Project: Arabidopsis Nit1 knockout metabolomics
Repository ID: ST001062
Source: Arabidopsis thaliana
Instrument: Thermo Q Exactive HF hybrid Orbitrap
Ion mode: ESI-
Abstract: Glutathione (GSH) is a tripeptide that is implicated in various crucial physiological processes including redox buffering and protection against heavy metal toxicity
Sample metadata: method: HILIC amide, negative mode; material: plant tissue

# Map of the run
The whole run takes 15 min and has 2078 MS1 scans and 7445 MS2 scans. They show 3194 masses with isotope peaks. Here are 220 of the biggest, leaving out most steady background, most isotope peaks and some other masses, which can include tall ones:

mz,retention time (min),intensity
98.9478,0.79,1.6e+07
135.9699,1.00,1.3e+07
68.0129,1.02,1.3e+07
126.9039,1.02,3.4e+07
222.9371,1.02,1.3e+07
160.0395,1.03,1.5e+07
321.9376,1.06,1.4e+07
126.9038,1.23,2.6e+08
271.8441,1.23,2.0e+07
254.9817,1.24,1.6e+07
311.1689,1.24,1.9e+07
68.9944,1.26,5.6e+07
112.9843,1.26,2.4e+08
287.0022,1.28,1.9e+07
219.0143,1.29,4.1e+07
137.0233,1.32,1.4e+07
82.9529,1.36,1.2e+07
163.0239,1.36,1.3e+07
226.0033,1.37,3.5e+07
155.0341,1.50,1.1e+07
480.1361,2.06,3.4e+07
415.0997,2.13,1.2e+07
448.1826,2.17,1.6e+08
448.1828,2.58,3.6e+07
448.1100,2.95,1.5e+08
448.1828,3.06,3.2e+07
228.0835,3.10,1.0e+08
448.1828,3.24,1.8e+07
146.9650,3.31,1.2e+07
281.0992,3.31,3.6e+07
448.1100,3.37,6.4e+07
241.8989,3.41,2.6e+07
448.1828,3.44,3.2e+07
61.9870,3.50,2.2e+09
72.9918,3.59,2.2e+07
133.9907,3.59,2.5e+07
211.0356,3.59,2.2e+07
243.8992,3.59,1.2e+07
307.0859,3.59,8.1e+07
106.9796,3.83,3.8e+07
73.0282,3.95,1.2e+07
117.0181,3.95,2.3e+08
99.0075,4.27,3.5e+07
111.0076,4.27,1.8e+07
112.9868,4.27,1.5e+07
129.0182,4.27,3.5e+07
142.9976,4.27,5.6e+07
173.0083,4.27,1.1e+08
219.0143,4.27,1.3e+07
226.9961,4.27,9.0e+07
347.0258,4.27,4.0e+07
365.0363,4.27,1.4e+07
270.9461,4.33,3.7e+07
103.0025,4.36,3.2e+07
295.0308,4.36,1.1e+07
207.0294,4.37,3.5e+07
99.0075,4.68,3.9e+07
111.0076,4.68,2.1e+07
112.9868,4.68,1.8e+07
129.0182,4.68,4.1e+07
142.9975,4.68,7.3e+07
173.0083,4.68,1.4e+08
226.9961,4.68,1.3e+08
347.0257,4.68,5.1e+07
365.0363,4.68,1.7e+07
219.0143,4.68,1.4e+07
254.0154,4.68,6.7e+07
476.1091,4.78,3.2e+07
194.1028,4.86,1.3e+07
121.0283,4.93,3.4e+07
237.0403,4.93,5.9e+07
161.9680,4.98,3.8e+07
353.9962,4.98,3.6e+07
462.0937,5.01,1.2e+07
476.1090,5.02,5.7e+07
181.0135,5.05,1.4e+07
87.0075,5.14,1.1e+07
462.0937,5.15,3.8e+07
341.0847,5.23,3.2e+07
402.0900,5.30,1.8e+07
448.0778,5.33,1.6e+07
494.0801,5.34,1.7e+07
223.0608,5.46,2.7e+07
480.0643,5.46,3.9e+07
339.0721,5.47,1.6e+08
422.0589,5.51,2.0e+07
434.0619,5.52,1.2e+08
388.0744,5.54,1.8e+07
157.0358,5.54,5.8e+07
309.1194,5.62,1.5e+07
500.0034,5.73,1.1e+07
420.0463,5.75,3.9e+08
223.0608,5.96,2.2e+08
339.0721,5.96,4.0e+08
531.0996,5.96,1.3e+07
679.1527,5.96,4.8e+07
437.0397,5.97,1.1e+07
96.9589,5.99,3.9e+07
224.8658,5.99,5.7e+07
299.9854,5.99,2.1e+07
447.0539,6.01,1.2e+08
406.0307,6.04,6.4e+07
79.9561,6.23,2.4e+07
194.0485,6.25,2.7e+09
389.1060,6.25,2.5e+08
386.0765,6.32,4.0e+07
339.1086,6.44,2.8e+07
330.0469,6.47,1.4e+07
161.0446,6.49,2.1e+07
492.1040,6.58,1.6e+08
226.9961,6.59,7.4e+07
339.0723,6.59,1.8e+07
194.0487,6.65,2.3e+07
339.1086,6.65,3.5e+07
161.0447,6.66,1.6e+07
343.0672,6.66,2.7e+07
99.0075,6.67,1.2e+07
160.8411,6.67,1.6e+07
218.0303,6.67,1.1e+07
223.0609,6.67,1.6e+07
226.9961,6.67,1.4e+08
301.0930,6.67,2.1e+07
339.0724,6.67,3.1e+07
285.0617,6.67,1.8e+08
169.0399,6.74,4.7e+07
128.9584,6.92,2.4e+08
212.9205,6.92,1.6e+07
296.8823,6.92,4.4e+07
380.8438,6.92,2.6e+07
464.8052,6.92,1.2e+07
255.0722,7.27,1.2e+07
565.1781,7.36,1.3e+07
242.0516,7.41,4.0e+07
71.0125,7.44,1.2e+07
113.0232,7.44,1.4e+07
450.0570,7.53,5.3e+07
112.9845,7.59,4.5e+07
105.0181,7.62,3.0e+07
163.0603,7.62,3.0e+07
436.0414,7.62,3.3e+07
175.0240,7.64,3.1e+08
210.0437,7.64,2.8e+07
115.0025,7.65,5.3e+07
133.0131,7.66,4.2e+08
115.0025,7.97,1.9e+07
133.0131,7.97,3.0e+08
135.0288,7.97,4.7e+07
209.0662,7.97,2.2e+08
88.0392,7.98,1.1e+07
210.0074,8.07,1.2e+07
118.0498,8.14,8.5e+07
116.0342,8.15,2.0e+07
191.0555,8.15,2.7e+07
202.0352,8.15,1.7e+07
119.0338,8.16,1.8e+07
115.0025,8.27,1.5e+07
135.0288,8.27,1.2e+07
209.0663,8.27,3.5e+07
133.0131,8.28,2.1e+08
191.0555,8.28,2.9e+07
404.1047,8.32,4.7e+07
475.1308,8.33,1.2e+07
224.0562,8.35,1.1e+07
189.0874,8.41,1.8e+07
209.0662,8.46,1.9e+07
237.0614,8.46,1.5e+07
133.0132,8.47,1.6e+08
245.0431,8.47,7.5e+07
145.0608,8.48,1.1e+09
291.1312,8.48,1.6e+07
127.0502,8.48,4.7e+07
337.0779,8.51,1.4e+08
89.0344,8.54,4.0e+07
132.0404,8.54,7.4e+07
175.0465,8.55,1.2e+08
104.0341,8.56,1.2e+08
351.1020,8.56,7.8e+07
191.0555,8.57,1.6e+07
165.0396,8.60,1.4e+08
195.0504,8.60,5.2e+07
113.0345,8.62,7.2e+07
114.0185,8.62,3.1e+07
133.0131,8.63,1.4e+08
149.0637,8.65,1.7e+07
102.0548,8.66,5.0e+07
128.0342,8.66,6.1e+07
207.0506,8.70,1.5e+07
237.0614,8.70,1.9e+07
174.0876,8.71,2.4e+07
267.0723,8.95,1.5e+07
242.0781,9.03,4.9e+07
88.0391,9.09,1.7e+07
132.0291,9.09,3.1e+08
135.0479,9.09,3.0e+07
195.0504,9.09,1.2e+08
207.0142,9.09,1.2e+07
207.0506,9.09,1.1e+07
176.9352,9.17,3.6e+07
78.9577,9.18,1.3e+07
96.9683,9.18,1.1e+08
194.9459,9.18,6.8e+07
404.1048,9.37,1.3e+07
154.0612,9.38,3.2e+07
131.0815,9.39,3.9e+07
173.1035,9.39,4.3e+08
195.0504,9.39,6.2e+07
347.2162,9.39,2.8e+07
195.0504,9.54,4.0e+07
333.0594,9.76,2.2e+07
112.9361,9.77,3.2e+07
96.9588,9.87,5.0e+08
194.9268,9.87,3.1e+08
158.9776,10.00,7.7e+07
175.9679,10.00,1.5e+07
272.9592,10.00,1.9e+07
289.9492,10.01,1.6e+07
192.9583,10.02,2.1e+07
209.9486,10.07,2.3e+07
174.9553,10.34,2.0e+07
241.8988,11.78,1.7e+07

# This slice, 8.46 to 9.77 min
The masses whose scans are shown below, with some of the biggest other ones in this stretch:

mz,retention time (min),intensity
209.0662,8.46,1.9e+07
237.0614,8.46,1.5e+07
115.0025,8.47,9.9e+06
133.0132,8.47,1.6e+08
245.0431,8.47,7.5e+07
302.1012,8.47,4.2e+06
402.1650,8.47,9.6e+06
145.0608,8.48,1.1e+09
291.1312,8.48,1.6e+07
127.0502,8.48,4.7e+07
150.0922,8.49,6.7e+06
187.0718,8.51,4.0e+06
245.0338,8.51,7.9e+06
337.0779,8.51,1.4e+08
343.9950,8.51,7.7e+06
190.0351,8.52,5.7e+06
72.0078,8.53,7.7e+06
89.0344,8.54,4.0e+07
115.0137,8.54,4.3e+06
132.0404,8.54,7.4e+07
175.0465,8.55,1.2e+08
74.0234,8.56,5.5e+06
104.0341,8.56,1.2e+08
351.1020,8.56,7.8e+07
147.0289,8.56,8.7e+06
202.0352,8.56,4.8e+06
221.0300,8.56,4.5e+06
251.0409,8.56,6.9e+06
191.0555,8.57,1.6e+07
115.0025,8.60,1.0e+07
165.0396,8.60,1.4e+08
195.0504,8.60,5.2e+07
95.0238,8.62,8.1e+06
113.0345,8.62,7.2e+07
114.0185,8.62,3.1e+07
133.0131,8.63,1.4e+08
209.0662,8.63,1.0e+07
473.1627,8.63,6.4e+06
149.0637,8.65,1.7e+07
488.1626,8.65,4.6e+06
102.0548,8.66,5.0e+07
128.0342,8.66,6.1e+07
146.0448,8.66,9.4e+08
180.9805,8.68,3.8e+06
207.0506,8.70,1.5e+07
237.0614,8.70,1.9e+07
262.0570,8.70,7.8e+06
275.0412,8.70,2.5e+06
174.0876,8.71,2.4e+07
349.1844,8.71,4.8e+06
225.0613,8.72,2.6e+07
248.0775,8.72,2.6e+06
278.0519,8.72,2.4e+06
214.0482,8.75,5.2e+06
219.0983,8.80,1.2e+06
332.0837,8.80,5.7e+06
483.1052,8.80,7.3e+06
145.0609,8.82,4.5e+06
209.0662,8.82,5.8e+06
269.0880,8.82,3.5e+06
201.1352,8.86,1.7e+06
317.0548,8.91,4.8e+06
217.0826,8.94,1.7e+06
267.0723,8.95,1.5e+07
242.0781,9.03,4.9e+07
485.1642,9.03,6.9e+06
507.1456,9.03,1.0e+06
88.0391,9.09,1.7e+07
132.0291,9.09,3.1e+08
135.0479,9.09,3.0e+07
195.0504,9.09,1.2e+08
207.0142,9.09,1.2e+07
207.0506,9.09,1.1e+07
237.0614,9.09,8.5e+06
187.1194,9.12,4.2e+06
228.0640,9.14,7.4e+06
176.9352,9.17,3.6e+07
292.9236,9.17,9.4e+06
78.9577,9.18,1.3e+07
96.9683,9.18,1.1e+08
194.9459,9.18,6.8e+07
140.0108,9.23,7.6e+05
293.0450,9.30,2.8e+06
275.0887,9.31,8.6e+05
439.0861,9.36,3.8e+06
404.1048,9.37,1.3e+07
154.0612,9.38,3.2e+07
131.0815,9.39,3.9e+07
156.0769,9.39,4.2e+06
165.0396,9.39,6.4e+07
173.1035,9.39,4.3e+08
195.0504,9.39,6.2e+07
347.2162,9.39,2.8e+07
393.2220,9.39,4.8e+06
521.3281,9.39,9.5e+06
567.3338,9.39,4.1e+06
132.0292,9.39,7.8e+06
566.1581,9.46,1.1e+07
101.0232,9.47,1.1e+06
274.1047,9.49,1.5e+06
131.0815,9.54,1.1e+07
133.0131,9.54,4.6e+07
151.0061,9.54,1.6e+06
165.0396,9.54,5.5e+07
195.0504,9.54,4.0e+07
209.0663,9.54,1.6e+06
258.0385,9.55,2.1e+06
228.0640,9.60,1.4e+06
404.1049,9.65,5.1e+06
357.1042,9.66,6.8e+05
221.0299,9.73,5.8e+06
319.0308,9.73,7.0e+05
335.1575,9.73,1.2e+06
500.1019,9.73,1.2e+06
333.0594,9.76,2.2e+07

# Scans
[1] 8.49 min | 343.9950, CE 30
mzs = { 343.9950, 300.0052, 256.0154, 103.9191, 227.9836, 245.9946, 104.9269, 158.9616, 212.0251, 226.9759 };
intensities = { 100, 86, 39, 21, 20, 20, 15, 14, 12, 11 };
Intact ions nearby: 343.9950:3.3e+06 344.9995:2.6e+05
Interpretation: No confident formula. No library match.

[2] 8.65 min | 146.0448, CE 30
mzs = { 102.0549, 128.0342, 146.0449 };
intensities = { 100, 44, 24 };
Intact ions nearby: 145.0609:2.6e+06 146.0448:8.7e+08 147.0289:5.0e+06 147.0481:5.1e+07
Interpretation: The ion is C5H8NO4-. Confidence 1.00. Likely class: Carboxylic acids and derivatives.
Assigned peaks:
  146.0449 = C5H8NO4- (precursor)
  128.0342 = C5H6NO3- (H2O lost)
  102.0549 = C4H8NO2- (CO2 lost)

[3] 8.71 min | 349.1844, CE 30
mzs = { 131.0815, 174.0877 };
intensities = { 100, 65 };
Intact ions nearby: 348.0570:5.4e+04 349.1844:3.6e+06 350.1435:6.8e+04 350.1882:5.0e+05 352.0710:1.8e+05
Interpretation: The ion is C12H25N6O6-. Confidence 0.98. Likely class: Carboxylic acids and derivatives.
Assigned peaks:
  174.0877 = C6H12N3O3-
  131.0815 = C5H11N2O2-

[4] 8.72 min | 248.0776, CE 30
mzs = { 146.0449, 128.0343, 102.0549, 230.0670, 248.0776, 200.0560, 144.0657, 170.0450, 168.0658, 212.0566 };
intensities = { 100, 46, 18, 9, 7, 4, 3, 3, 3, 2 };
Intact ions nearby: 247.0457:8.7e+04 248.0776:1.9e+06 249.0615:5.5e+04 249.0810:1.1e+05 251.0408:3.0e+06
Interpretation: C9H14NO7-; most likely C9H15NO7 as [M-H]-. No structure assigned. Confidence 0.99. Likely class: Carboxylic acids and derivatives.
Chance of each structure for C9H15NO7 [M-H]-:
  O=C(O)CCC(NC(=O)CC(O)CO)C(=O)O (in silico): 0.19
  other: 0.81
Assigned peaks:
  248.0776 = C9H14NO7- (precursor)
  200.0560 = C8H10NO5- (CH4O2 lost)
  146.0449 = C5H8NO4-
  128.0343 = C5H6NO3-
  102.0549 = C4H8NO2-

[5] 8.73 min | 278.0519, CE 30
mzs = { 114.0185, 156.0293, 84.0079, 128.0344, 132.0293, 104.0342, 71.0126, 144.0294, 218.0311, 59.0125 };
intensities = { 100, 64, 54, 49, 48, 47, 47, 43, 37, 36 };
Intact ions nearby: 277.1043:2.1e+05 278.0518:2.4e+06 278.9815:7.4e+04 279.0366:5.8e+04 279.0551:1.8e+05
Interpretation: The ion is C9H12NO9-. Confidence 0.98. Likely class: Carboxylic acids and derivatives.
Assigned peaks:
  156.0293 = C6H6NO4-
  144.0294 = C5H6NO4-
  132.0293 = C4H6NO4-
  128.0344 = C5H6NO3-
  114.0185 = C4H4NO3-
  104.0342 = C3H6NO3-
  84.0079 = C3H2NO2-
  71.0126 = C3H3O2-
  59.0125 = C2H3O2-

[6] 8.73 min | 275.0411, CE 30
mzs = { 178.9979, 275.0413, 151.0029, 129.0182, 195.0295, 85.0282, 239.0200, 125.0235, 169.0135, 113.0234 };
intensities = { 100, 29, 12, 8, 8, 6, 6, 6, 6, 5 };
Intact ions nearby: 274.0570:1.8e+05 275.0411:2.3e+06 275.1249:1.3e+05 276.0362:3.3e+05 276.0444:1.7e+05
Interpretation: Tentative composition C10H11O9-. Confidence 0.66.
Assigned peaks:
  275.0413 = C10H11O9- (precursor)
  195.0295 = C9H7O5- (CH4O4 lost)
  169.0135 = C7H5O5-
  129.0182 = C5H5O4-
  125.0235 = C6H5O3-
  113.0234 = C5H5O3-
  85.0282 = C4H5O2-

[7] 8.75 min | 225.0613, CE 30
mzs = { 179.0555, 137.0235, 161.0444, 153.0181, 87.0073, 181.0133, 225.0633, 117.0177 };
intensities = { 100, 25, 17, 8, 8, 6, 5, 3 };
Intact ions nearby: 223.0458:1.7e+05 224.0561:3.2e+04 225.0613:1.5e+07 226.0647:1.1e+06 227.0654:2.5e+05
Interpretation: The ion is C7H13O8-. Confidence 1.00.
Assigned peaks:
  179.0555 = C6H11O6- (CH2O2 lost)
  161.0444 = C6H9O5- (CH2O2 + H2O lost)
  153.0181 = C7H5O4-
  87.0073 = C3H3O3-

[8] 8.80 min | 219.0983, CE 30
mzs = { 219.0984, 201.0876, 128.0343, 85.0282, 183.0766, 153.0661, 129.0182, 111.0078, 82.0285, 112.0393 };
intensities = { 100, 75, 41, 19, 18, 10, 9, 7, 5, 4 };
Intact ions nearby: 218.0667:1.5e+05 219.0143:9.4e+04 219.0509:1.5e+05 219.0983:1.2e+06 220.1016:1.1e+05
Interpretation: C8H15N2O5-; most likely C8H16N2O5 as [M-H]-. No structure assigned. Confidence 0.99. Likely class: Carboxylic acids and derivatives.
Chance of each structure for C8H16N2O5 [M-H]-:
  NC(CCC(=O)NC(CO)CO)C(=O)O (in silico): 0.12
  NC(CCC(=O)O)C(=O)NC(CO)CO: 0.06
  CC(NC(=O)CCC(N)C(=O)O)C(O)O (in silico): 0.03
  other: 0.79
Assigned peaks:
  219.0984 = C8H15N2O5- (precursor)
  201.0876 = C8H13N2O4- (H2O lost)
  183.0766 = C8H11N2O3- (2 H2O lost)
  153.0661 = C7H9N2O2-
  129.0182 = C5H5O4- (C3H10N2O lost)
  128.0343 = C5H6NO3- (C3H9NO2 lost)
  112.0393 = C5H6NO2-
  111.0078 = C5H3O3-
  85.0282 = C4H5O2-
  82.0285 = C4H4NO-

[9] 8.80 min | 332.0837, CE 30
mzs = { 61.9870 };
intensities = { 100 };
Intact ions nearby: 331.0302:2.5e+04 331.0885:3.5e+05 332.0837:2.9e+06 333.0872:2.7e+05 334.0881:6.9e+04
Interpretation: The ion is C9H18NO12-. Confidence 0.97.

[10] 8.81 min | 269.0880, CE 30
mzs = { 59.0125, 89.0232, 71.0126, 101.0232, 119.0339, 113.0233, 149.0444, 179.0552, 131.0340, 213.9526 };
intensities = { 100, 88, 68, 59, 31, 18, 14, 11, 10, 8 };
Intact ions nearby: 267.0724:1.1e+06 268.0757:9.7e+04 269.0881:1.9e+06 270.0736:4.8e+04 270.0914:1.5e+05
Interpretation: The ion is C9H17O9-. Confidence 0.99.
Assigned peaks:
  179.0552 = C6H11O6- (C3H6O3 lost)
  149.0444 = C5H9O5-
  131.0340 = C5H7O4-
  119.0339 = C4H7O4-
  113.0233 = C5H5O3-
  101.0232 = C4H5O3-
  89.0232 = C3H5O3-
  71.0126 = C3H3O2-
  59.0125 = C2H3O2-

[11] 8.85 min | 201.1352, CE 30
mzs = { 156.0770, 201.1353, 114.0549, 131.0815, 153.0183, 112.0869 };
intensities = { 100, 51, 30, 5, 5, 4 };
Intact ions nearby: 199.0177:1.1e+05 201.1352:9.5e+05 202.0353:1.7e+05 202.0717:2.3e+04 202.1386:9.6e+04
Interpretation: C8H17N4O2-; most likely C8H18N4O2 as [M-H]-. No structure assigned. Confidence 1.00. Likely class: Carboxylic acids and derivatives.
Chance of each structure for C8H18N4O2 [M-H]-:
  N,N-dimethylarginine, [H]N=C(NCCCC(N)C(=O)O)N(C)C: 0.14
  other: 0.86
Assigned peaks:
  201.1353 = C8H17N4O2- (precursor)
  156.0770 = C6H10N3O2- (C2H7N lost)
  131.0815 = C5H11N2O2- (C3H6N2 lost)
  114.0549 = C5H8NO2- (C3H9N3 lost)

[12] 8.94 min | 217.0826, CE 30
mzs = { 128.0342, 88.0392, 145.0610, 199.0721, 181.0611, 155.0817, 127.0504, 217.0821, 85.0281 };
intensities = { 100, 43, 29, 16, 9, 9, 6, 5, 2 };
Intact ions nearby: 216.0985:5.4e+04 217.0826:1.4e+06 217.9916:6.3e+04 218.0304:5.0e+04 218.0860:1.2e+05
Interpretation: The ion is C8H13N2O5-. Confidence 1.00. Likely class: Carboxylic acids and derivatives.
Assigned peaks:
  217.0821 = C8H13N2O5- (precursor)
  199.0721 = C8H11N2O4- (H2O lost)
  181.0611 = C8H9N2O3- (2 H2O lost)
  155.0817 = C7H11N2O2- (CH2O3 lost)
  145.0610 = C5H9N2O3- (C3H4O2 lost)
  128.0342 = C5H6NO3- (C3H7NO2 lost)
  127.0504 = C5H7N2O2- (C3H6O3 lost)
  88.0392 = C3H6NO2-

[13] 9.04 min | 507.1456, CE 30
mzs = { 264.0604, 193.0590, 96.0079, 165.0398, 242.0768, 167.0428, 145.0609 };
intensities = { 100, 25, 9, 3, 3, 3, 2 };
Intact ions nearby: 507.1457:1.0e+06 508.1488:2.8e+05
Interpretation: The ion is C18H24N6NaO10-. This ion alone may not settle the call. Confidence 0.97.
Assigned peaks:
  96.0079 = C4H2NO2-

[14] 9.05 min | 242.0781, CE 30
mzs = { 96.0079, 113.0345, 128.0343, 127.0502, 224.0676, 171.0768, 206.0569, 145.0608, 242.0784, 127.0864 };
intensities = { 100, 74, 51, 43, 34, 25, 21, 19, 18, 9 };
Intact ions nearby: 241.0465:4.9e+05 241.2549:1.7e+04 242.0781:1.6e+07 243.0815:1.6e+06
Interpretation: Likely gamma-Glutamyl-beta-cyanoalanine, N#CCC(NC(=O)CCC(N)C(=O)O)C(=O)O (C9H13N3O5, [M-H]-). Confidence 0.81. Likely class: Carboxylic acids and derivatives.
Chance of each structure for C9H13N3O5 [M-H]-:
  gamma-Glutamyl-beta-cyanoalanine, N#CCC(NC(=O)CCC(N)C(=O)O)C(=O)O: 0.81
  other: 0.19
Assigned peaks:
  242.0784 = C9H12N3O5- (precursor)
  171.0768 = C7H11N2O3- (C2HNO2 lost)
  145.0608 = C5H9N2O3- (C4H3NO2 lost)
  128.0343 = C5H6NO3- (*C(=O)CCC(N)C(=O)O)
  127.0864 = C6H11N2O-
  127.0502 = C5H7N2O2-
  113.0345 = C4H5N2O2- (*NC(CC#N)C(=O)O)
  96.0079 = C4H2NO2-

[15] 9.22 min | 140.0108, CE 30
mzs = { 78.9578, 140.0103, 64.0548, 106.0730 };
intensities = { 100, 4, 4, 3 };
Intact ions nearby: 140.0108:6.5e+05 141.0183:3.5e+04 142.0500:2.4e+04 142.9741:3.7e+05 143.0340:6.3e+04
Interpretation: Tentative composition C2H7NO4P-. Confidence 0.51.
Chance of each structure for C2H8NO4P [M-H]-:
  Ethanolamine phosphate, NCCOP(=O)(O)O: 0.34
  other: 0.66
Assigned peaks:
  140.0103 = C2H7NO4P- (precursor)
  78.9578 = O3P- (C2H7NO lost)

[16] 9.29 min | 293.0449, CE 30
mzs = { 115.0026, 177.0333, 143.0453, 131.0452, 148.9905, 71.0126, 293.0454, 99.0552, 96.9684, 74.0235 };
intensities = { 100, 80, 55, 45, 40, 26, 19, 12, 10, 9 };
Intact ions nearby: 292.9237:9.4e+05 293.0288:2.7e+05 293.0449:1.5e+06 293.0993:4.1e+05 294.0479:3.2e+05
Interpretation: The ion is C9H13N2O7S-. Confidence 0.99. Likely class: Carboxylic acids and derivatives.
Assigned peaks:
  293.0454 = C9H13N2O7S- (precursor)
  177.0333 = C5H9N2O3S-
  148.9905 = C4H5O4S-
  143.0453 = C5H7N2O3-
  131.0452 = C4H7N2O3-
  115.0026 = C4H3O4-
  99.0552 = C4H7N2O-
  74.0235 = C2H4NO2-
  71.0126 = C3H3O2-

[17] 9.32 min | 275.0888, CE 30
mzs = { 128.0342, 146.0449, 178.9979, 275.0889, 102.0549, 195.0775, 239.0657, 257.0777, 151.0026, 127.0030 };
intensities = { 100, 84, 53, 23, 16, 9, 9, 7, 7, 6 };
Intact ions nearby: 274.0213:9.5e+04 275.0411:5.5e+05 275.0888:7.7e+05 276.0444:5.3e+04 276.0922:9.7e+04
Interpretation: The ion is C10H15N2O7-. Confidence 1.00. Likely class: Carboxylic acids and derivatives.
Assigned peaks:
  275.0889 = C10H15N2O7- (precursor)
  239.0657 = C10H11N2O5- (2 H2O lost)
  146.0449 = C5H8NO4-
  128.0342 = C5H6NO3-
  127.0030 = C5H3O4-
  102.0549 = C4H8NO2-

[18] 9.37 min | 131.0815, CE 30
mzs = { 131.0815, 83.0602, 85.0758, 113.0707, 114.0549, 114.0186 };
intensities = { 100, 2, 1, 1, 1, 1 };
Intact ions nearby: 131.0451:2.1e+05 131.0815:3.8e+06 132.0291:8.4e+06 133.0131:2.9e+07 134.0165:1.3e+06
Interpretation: The ion is C5H11N2O2-. Confidence 1.00. Likely class: Carboxylic acids and derivatives.
Assigned peaks:
  131.0815 = C5H11N2O2- (precursor)
  114.0549 = C5H8NO2- (NH3 lost)
  113.0707 = C5H9N2O- (H2O lost)
  85.0758 = C4H9N2- (CH2O2 lost)
  83.0602 = C4H7N2- (CH4O2 lost)

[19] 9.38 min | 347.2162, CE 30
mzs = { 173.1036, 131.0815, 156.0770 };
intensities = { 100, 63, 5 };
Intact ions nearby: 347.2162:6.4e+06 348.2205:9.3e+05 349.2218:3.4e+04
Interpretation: The ion is C12H27N8O4-. Confidence 1.00. Likely class: Carboxylic acids and derivatives.
Assigned peaks:
  173.1036 = C6H13N4O2-
  156.0770 = C6H10N3O2-
  131.0815 = C5H11N2O2-

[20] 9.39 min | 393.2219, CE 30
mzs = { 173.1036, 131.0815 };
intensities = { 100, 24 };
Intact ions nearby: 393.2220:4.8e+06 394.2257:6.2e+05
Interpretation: The ion is C13H29N8O6-. This ion alone may not settle the call. Confidence 0.95.
Assigned peaks:
  173.1036 = C6H13N4O2-
  131.0815 = C5H11N2O2-

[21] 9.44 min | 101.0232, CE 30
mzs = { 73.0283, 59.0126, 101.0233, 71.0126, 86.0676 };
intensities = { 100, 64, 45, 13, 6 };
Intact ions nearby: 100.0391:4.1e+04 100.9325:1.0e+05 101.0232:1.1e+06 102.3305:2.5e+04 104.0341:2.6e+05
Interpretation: The ion is C4H5O3-. Confidence 0.91.
Assigned peaks:
  101.0233 = C4H5O3- (precursor)
  73.0283 = C3H5O2- (CO lost)
  71.0126 = C3H3O2- (CH2O lost)
  59.0126 = C2H3O2- (C2H2O lost)

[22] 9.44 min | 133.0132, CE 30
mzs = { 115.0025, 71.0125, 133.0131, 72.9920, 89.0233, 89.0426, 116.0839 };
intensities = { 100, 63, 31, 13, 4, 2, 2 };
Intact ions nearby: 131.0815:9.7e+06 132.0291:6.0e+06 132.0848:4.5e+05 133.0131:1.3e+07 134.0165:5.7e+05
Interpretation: The ion is C4H5O5-. Confidence 1.00. Likely class: Hydroxy acids and derivatives.
Assigned peaks:
  133.0131 = C4H5O5- (precursor)
  115.0025 = C4H3O4- (H2O lost)
  89.0233 = C3H5O3- (CO2 lost)
  72.9920 = C2HO3- (C2H4O2 lost)
  71.0125 = C3H3O2- (CH2O3 lost)

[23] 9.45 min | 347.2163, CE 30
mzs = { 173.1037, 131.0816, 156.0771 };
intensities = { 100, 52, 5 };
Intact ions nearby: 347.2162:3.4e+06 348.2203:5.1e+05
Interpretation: The ion is C12H27N8O4-. Confidence 1.00. Likely class: Carboxylic acids and derivatives.
Assigned peaks:
  173.1037 = C6H13N4O2-
  156.0771 = C6H10N3O2-
  131.0816 = C5H11N2O2-

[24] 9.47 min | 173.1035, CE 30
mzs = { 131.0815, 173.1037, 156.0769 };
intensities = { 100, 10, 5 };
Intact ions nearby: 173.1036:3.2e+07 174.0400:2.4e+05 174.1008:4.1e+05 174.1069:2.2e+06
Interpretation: Best structure, with high confidence: Arginine, NC(N)=NCCCC(N)C(=O)O (C6H14N4O2, [M-H]-). Confidence 0.92. Likely class: Carboxylic acids and derivatives.
Chance of each structure for C6H14N4O2 [M-H]-:
  Arginine, NC(N)=NCCCC(N)C(=O)O: 0.92
  other: 0.08
Assigned peaks:
  173.1037 = C6H13N4O2- (precursor)
  156.0769 = C6H10N3O2- (NH3 lost)
  131.0815 = C5H11N2O2- (CH2N2 lost)

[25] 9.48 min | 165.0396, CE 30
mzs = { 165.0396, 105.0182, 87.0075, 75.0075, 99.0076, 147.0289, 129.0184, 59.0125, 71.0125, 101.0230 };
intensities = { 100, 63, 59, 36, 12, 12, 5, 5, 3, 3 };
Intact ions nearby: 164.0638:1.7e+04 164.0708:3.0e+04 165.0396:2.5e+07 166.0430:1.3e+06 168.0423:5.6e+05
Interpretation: The ion is C5H9O6-. Confidence 1.00. Likely class: Organooxygen compounds.
Assigned peaks:
  165.0396 = C5H9O6- (precursor)
  147.0289 = C5H7O5- (H2O lost)
  129.0184 = C5H5O4- (2 H2O lost)
  105.0182 = C3H5O4- (C2H4O2 lost)
  101.0230 = C4H5O3- (CH2O2 + H2O lost)
  99.0076 = C4H3O3-
  87.0075 = C3H3O3- (C2H6O3 lost)
  75.0075 = C2H3O3- (C3H6O3 lost)
  71.0125 = C3H3O2- (C2H6O4 lost)
  59.0125 = C2H3O2-

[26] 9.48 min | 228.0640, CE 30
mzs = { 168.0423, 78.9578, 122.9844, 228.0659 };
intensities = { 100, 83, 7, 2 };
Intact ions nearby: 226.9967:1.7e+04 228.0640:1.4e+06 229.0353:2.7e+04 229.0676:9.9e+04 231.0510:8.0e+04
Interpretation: The ion is C6H15NO6P-. Confidence 1.00.
Assigned peaks:
  168.0423 = C4H11NO4P- (C2H4O2 lost)
  122.9844 = C2H4O4P-
  78.9578 = O3P-

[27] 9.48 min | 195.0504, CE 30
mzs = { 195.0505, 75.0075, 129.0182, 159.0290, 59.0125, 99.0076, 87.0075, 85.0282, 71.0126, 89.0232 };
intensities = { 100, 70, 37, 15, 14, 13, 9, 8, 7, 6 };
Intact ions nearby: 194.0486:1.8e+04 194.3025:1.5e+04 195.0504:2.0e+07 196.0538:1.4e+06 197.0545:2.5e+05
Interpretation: [M-H]- of C6H12O7. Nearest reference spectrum Gluconic acid, O=C(O)C(O)C(O)C(O)C(O)CO; the fit is partial, so an isomer is as likely. Compound class: Organic oxygen compounds > Organooxygen compounds.
Assigned peaks:
  195.0505 = C6H11O7- (precursor)
  159.0290 = C6H7O5- (2 H2O lost)
  129.0182 = C5H5O4-
  99.0076 = C4H3O3-
  89.0232 = C3H5O3-
  87.0075 = C3H3O3-
  85.0282 = C4H5O2-
  75.0075 = C2H3O3-
  71.0126 = C3H3O2-
  59.0125 = C2H3O2-

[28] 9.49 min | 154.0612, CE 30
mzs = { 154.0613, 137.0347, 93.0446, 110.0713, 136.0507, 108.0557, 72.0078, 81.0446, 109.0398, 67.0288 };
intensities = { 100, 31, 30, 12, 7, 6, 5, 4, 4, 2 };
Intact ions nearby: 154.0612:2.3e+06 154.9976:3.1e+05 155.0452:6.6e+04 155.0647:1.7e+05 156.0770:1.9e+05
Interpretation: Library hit: histidine; C6H9N3O2; [M-H]-; NC(Cc1c[nH]cn1)C(=O)O. (Organic acids and derivatives / Carboxylic acids and derivatives).
Assigned peaks:
  154.0613 = C6H8N3O2- (precursor)
  137.0347 = C6H5N2O2- (NH3 lost)
  136.0507 = C6H6N3O- (H2O lost)
  110.0713 = C5H8N3- (CO2 lost)
  109.0398 = C5H5N2O- (CH3NO lost)
  108.0557 = C5H6N3- (CH2O2 lost)
  93.0446 = C5H5N2- (CH3NO2 lost)
  81.0446 = C4H5N2- (*Cc1c[nH]cn1)
  72.0078 = C2H2NO2- (C4H6N2 lost)
  67.0288 = C3H3N2- (C3H5NO2 lost)

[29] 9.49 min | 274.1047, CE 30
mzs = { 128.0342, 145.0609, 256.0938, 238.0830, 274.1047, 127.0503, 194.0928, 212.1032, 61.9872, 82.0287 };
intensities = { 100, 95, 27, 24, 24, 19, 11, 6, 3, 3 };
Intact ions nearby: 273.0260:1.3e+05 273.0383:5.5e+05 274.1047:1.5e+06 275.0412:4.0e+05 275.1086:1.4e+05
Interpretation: Putatively gamma-Glutamylglutamine (C10H17N3O6, [M-H]-): NC(=O)CCC(NC(=O)CCC(N)C(=O)O)C(=O)O Alternative with the same formula: Glu-Gln (NC(=O)CCC(NC(=O)C(N)CCC(=O)O)C(=O)O). Class: Organic acids and derivatives > Carboxylic acids and derivatives.
Assigned peaks:
  274.1047 = C10H16N3O6- (precursor)
  238.0830 = C10H12N3O4- (2 H2O lost)
  212.1032 = C9H14N3O3- (CH2O3 lost)
  194.0928 = C9H12N3O2- (CH4O4 lost)
  145.0609 = C5H9N2O3-
  128.0342 = C5H6NO3-
  127.0503 = C5H7N2O2-
  82.0287 = C4H4NO-

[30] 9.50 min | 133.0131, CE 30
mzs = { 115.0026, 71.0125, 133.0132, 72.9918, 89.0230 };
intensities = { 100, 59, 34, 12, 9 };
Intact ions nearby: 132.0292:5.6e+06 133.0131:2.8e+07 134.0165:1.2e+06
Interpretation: The ion is C4H5O5-. Confidence 0.92.
Assigned peaks:
  133.0132 = C4H5O5- (precursor)
  115.0026 = C4H3O4- (H2O lost)
  89.0230 = C3H5O3- (CO2 lost)
  72.9918 = C2HO3- (C2H4O2 lost)
  71.0125 = C3H3O2- (CH2O3 lost)

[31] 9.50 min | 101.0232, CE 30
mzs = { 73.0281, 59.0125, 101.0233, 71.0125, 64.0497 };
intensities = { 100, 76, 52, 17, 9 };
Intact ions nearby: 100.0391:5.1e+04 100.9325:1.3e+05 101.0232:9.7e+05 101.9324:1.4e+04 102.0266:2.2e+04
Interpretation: The ion is C4H5O3-. Confidence 0.91.
Assigned peaks:
  101.0233 = C4H5O3- (precursor)
  73.0281 = C3H5O2- (CO lost)
  71.0125 = C3H3O2- (CH2O lost)
  59.0125 = C2H3O2- (C2H2O lost)

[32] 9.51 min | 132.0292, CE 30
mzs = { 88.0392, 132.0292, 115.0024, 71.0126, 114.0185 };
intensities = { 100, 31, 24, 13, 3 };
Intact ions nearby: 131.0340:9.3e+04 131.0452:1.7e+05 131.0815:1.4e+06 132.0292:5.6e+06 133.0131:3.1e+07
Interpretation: The ion is C4H6NO4-. Confidence 0.92. Likely class: Carboxylic acids and derivatives.
Assigned peaks:
  132.0292 = C4H6NO4- (precursor)
  115.0024 = C4H3O4- (NH3 lost)
  88.0392 = C3H6NO2- (CO2 lost)
  71.0126 = C3H3O2- (CH3NO2 lost)

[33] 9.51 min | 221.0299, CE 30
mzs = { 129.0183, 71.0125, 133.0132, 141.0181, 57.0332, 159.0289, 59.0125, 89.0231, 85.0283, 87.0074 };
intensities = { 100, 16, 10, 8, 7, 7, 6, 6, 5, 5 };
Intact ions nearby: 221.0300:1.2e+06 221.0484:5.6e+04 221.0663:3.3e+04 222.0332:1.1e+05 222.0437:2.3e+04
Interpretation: The ion is C7H9O8-. Confidence 1.00.
Assigned peaks:
  159.0289 = C6H7O5- (CH2O3 lost)
  141.0181 = C6H5O4- (CH4O4 lost)
  133.0132 = C4H5O5- (C3H4O3 lost)
  129.0183 = C5H5O4- (C2H4O4 lost)
  89.0231 = C3H5O3-
  87.0074 = C3H3O3-
  85.0283 = C4H5O2-
  71.0125 = C3H3O2-
  59.0125 = C2H3O2-
  57.0332 = C3H5O-

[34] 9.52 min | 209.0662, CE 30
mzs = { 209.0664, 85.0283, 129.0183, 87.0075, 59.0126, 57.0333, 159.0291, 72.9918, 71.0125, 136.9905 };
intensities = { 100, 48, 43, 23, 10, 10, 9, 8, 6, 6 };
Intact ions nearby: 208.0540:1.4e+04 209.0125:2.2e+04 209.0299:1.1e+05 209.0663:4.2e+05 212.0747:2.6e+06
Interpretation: The ion is C7H13O7-. Confidence 1.00.
Assigned peaks:
  209.0664 = C7H13O7- (precursor)
  159.0291 = C6H7O5-
  129.0183 = C5H5O4-
  87.0075 = C3H3O3-
  85.0283 = C4H5O2-
  72.9918 = C2HO3-
  71.0125 = C3H3O2-
  59.0126 = C2H3O2-
  57.0333 = C3H5O-

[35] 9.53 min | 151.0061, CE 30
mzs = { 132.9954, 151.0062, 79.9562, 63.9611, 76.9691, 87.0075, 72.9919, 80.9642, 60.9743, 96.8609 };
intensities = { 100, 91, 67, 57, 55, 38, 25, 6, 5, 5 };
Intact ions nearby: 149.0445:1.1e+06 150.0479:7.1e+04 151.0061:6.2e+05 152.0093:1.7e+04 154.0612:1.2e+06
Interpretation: Tentative composition C4H7O4S-. Confidence 0.86.
Assigned peaks:
  151.0062 = C4H7O4S- (precursor)
  132.9954 = C4H5O3S- (H2O lost)
  87.0075 = C3H3O3- (CH4OS lost)
  80.9642 = HO3S- (C4H6O lost)
  76.9691 = CHO2S- (C3H6O2 lost)
  72.9919 = C2HO3- (C2H6OS lost)
  60.9743 = CHOS- (C3H6O3 lost)

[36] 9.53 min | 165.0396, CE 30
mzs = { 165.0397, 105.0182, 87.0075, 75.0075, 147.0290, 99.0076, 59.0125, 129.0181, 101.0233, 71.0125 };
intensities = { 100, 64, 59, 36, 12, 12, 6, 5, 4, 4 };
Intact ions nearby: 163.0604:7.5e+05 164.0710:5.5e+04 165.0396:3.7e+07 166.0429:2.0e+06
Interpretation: The ion is C5H9O6-. Confidence 1.00. Likely class: Organooxygen compounds.
Assigned peaks:
  165.0397 = C5H9O6- (precursor)
  147.0290 = C5H7O5- (H2O lost)
  129.0181 = C5H5O4- (2 H2O lost)
  105.0182 = C3H5O4- (C2H4O2 lost)
  101.0233 = C4H5O3- (CH2O2 + H2O lost)
  99.0076 = C4H3O3-
  87.0075 = C3H3O3- (C2H6O3 lost)
  75.0075 = C2H3O3- (C3H6O3 lost)
  71.0125 = C3H3O2- (C2H6O4 lost)
  59.0125 = C2H3O2-

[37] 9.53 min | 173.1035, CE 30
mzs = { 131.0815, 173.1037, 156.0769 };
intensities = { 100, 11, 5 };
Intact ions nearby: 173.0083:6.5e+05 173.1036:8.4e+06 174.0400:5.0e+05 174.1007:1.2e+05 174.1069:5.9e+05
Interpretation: The ion is C6H13N4O2-. Confidence 1.00. Likely class: Carboxylic acids and derivatives.
Assigned peaks:
  173.1037 = C6H13N4O2- (precursor)
  156.0769 = C6H10N3O2- (NH3 lost)
  131.0815 = C5H11N2O2- (CH2N2 lost)

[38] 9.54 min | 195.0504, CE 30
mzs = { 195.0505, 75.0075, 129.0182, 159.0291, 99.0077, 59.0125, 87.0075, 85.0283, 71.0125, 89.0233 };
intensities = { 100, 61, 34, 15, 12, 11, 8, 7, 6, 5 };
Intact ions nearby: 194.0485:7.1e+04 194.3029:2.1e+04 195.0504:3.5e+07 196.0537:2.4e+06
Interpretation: C6H12O7, [M-H]-: Gluconic acid or an isomer (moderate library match). O=C(O)C(O)C(O)C(O)C(O)CO. Compound class: Organooxygen compounds.
Assigned peaks:
  195.0505 = C6H11O7- (precursor)
  159.0291 = C6H7O5- (2 H2O lost)
  129.0182 = C5H5O4-
  99.0077 = C4H3O3-
  89.0233 = C3H5O3-
  87.0075 = C3H3O3-
  85.0283 = C4H5O2-
  75.0075 = C2H3O3-
  71.0125 = C3H3O2-
  59.0125 = C2H3O2-

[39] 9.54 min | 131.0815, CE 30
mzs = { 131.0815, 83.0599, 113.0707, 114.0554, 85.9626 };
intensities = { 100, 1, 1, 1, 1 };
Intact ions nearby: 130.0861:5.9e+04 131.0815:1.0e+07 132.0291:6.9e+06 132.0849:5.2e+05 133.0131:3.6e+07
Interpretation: The ion is C5H11N2O2-. Confidence 1.00. Likely class: Carboxylic acids and derivatives.
Assigned peaks:
  131.0815 = C5H11N2O2- (precursor)
  114.0554 = C5H8NO2- (NH3 lost)
  113.0707 = C5H9N2O- (H2O lost)
  83.0599 = C4H7N2- (CH4O2 lost)

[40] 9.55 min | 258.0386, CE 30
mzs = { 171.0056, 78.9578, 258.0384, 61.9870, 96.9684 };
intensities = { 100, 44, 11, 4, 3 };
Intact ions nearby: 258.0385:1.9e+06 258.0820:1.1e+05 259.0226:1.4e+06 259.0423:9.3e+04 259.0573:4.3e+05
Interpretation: The ion is C6H13NO8P-. Confidence 1.00. Likely class: Glycerophospholipids.
Assigned peaks:
  258.0384 = C6H13NO8P- (precursor)
  171.0056 = C3H8O6P- (C3H5NO2 lost)
  78.9578 = O3P-

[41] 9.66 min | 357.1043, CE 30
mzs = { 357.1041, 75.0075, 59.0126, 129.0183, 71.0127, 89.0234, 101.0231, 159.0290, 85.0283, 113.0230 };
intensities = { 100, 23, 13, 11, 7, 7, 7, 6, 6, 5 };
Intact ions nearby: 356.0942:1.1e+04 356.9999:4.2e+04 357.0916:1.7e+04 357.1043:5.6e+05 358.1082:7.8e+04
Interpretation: Putatively Lactobionic acid (C12H22O12, [M-H]-): O=C(O)C(O)C(O)C(OC1OC(CO)C(O)C(O)C1O)C(O)CO A positional isomer or stereoisomer could give the same spectrum. Compound class: Lipids and lipid-like molecules > Fatty Acyls.
Assigned peaks:
  357.1041 = C12H21O12- (precursor)
  159.0290 = C6H7O5-
  129.0183 = C5H5O4-
  113.0230 = C5H5O3-
  101.0231 = C4H5O3-
  89.0234 = C3H5O3-
  85.0283 = C4H5O2-
  75.0075 = C2H3O3-
  71.0127 = C3H3O2-
  59.0126 = C2H3O2-

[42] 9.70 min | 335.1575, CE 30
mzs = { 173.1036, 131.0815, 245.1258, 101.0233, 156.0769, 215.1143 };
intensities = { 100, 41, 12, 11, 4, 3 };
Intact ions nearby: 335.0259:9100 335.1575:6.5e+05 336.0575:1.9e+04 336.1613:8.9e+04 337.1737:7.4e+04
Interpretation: C12H23N4O7-; most likely C12H24N4O7 as [M-H]-. No structure assigned. Confidence 0.95. Likely class: Carboxylic acids and derivatives.
Chance of each structure for C12H24N4O7 [M-H]-:
  NC(N)=NCCCC(NCC(=O)C(O)C(O)C(O)CO)C(=O)O: 0.09
  NC(N)=NCCCC(N)C(=O)OCC(=O)C(O)C(O)C(O)CO: 0.09
  N2-Fructopyranosylarginine, N=C(N)NCCCC(NCC1(O)OCC(O)C(O)C1O)C(=O)O: 0.03
  other: 0.79
Assigned peaks:
  173.1036 = C6H13N4O2-
  131.0815 = C5H11N2O2-
  101.0233 = C4H5O3-

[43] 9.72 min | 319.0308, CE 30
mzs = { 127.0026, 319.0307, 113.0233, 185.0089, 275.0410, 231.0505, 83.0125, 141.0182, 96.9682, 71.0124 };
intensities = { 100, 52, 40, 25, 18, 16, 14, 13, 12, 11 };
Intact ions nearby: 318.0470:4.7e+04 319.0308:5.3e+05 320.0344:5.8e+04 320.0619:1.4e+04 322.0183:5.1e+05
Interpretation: Fragments with one fitting formula: 127.0026 C5H3O4-, 113.0233 C5H5O3-, 71.0124 C3H3O2-. Tentative formulas, best first: C12H15O6S2-, score 0.15; C12H7N4O7-, score 0.09. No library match.

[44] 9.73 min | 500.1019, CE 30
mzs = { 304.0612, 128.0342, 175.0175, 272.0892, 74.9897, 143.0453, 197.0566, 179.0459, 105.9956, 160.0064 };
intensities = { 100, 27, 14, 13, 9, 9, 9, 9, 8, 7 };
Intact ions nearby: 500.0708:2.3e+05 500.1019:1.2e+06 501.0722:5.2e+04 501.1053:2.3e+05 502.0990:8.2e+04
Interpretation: C16H26N3O11S2-; most likely C16H27N3O11S2 as [M-H]-. No structure assigned. Confidence 0.91.
Chance of each structure for C16H27N3O11S2 [M-H]-:
  NC(CCC(=O)NC(CSSC1OC(CO)C(O)C(O)C1O)C(=O)NCC(=O)O)C(=O)O (in silico): 0.23
  other: 0.77
Assigned peaks:
  179.0459 = C8H7N2O3-
  160.0064 = C5H6NO3S-
  143.0453 = C5H7N2O3-
  128.0342 = C5H6NO3-
  105.9956 = C2H4NO2S-
  74.9897 = C2H3OS-

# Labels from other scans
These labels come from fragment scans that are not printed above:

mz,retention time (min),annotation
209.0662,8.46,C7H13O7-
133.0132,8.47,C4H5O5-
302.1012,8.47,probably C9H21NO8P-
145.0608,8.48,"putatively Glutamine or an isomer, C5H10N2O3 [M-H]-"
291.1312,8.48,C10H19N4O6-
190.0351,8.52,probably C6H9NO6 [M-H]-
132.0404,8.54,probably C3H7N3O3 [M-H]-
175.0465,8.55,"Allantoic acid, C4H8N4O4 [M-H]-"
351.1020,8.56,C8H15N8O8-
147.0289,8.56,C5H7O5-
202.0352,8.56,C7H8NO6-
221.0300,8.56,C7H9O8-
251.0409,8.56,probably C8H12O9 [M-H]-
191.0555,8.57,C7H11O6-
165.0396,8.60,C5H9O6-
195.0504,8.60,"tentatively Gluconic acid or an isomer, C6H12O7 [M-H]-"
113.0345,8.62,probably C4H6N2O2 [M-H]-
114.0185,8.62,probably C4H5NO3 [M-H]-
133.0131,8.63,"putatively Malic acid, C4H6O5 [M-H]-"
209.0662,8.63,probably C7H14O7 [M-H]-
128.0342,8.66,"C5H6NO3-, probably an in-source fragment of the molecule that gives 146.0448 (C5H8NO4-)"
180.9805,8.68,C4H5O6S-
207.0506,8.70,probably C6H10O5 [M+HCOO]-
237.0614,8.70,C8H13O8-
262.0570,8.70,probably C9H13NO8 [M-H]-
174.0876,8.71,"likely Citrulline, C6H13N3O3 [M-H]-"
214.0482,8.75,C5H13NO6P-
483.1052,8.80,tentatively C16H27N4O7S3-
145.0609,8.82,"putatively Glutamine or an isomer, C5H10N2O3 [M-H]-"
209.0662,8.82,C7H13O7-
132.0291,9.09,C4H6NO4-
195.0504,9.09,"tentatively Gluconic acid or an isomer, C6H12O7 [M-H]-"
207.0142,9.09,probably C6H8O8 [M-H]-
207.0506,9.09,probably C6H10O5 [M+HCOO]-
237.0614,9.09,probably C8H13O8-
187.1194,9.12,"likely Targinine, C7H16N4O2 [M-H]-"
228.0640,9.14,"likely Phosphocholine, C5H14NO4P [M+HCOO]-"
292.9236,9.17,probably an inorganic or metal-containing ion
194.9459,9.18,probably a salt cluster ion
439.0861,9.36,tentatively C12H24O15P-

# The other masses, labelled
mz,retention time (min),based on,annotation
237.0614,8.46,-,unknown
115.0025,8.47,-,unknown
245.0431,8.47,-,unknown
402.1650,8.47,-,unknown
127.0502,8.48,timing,probably [M-H-H2O]- of the molecule that gives 145.0608 (putatively Glutamine or an isomer)
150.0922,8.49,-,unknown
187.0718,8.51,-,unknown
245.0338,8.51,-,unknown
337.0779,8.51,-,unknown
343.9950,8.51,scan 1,unknown
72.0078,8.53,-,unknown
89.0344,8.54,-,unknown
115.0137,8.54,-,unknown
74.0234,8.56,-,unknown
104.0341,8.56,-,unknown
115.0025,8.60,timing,probably [M-H-H2O]- of the molecule that gives 133.0131 (putatively Malic acid)
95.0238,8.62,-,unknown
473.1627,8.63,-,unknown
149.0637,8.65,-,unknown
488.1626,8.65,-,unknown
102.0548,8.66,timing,probably an in-source fragment of the molecule that gives 146.0448 (C5H8NO4-)
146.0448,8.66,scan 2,C5H8NO4-
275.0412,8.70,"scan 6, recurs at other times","tentatively C10H11O9- (perhaps background, or a peak's tail)"
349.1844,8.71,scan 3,C12H25N6O6-
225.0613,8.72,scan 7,C7H13O8-
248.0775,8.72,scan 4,probably C9H15NO7 [M-H]-
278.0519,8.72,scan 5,C9H12NO9-
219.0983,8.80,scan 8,probably C8H16N2O5 [M-H]-
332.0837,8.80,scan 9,C9H18NO12-
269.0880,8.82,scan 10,C9H17O9-
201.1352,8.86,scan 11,probably C8H18N4O2 [M-H]-
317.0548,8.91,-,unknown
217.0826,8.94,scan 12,C8H13N2O5-
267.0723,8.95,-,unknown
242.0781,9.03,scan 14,"likely gamma-Glutamyl-beta-cyanoalanine, C9H13N3O5 [M-H]-"
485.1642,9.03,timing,probably [2M-H]- of the molecule that gives 242.0781 (likely gamma-Glutamyl-beta-cyanoalanine)
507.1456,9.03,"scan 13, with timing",probably [2M+Na-2H]- of the molecule that gives 242.0781 (likely gamma-Glutamyl-beta-cyanoalanine)
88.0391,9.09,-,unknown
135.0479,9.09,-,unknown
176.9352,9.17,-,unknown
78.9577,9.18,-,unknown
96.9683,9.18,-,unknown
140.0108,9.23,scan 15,tentatively C2H7NO4P-
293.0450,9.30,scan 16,C9H13N2O7S-
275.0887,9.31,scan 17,C10H15N2O7-
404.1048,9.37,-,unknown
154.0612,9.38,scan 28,"putatively histidine, C6H9N3O2 [M-H]-"
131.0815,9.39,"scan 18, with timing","C5H11N2O2-, probably an in-source fragment of the molecule that gives 173.1035 (Arginine)"
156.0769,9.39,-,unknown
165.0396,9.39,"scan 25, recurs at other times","C5H9O6- (perhaps background, or a peak's tail)"
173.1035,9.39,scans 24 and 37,"Arginine, C6H14N4O2 [M-H]-"
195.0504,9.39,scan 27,"tentatively Gluconic acid or an isomer, C6H12O7 [M-H]-"
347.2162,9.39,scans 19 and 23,C12H27N8O4-
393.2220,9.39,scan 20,probably C13H29N8O6-
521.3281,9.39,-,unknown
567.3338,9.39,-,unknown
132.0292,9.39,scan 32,C4H6NO4-
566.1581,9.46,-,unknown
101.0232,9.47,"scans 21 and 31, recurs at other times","C4H5O3- (perhaps background, or a peak's tail)"
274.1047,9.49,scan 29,"putatively gamma-Glutamylglutamine or an isomer, C10H17N3O6 [M-H]-"
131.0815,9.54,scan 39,C5H11N2O2-
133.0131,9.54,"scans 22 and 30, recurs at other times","C4H5O5- (perhaps background, or a peak's tail)"
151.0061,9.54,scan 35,tentatively C4H7O4S-
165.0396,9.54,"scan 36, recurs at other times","C5H9O6- (perhaps background, or a peak's tail)"
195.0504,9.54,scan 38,"tentatively Gluconic acid or an isomer, C6H12O7 [M-H]-"
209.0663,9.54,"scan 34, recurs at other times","C7H13O7- (perhaps background, or a peak's tail)"
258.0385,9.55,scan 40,C6H13NO8P-
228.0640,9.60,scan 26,C6H15NO6P-
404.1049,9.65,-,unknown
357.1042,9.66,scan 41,"putatively Lactobionic acid or an isomer, C12H22O12 [M-H]-"
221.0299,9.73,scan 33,C7H9O8-
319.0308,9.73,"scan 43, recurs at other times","unknown (perhaps background, or a peak's tail)"
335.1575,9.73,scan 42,probably C12H24N4O7 [M-H]-
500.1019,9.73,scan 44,probably C16H27N3O11S2 [M-H]-
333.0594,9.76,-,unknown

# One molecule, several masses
- At 8.48 min, 2 masses probably come from one molecule, putatively Glutamine or an isomer (C5H10N2O3): 145.0608 [M-H]- and 127.0502 [M-H-H2O]-.
- At 8.63 min, 2 masses probably come from one molecule, putatively Malic acid (C4H6O5): 133.0131 [M-H]- and 115.0025 [M-H-H2O]-.
- At 9.03 min, 3 masses probably come from one molecule, likely gamma-Glutamyl-beta-cyanoalanine (C9H13N3O5): 242.0781 [M-H]-, 485.1642 [2M-H]- and 507.1456 [2M+Na-2H]-.
- At 9.39 min, 2 masses probably come from one molecule, Arginine (C6H14N4O2): 173.1035 [M-H]- and 131.0815 fragment.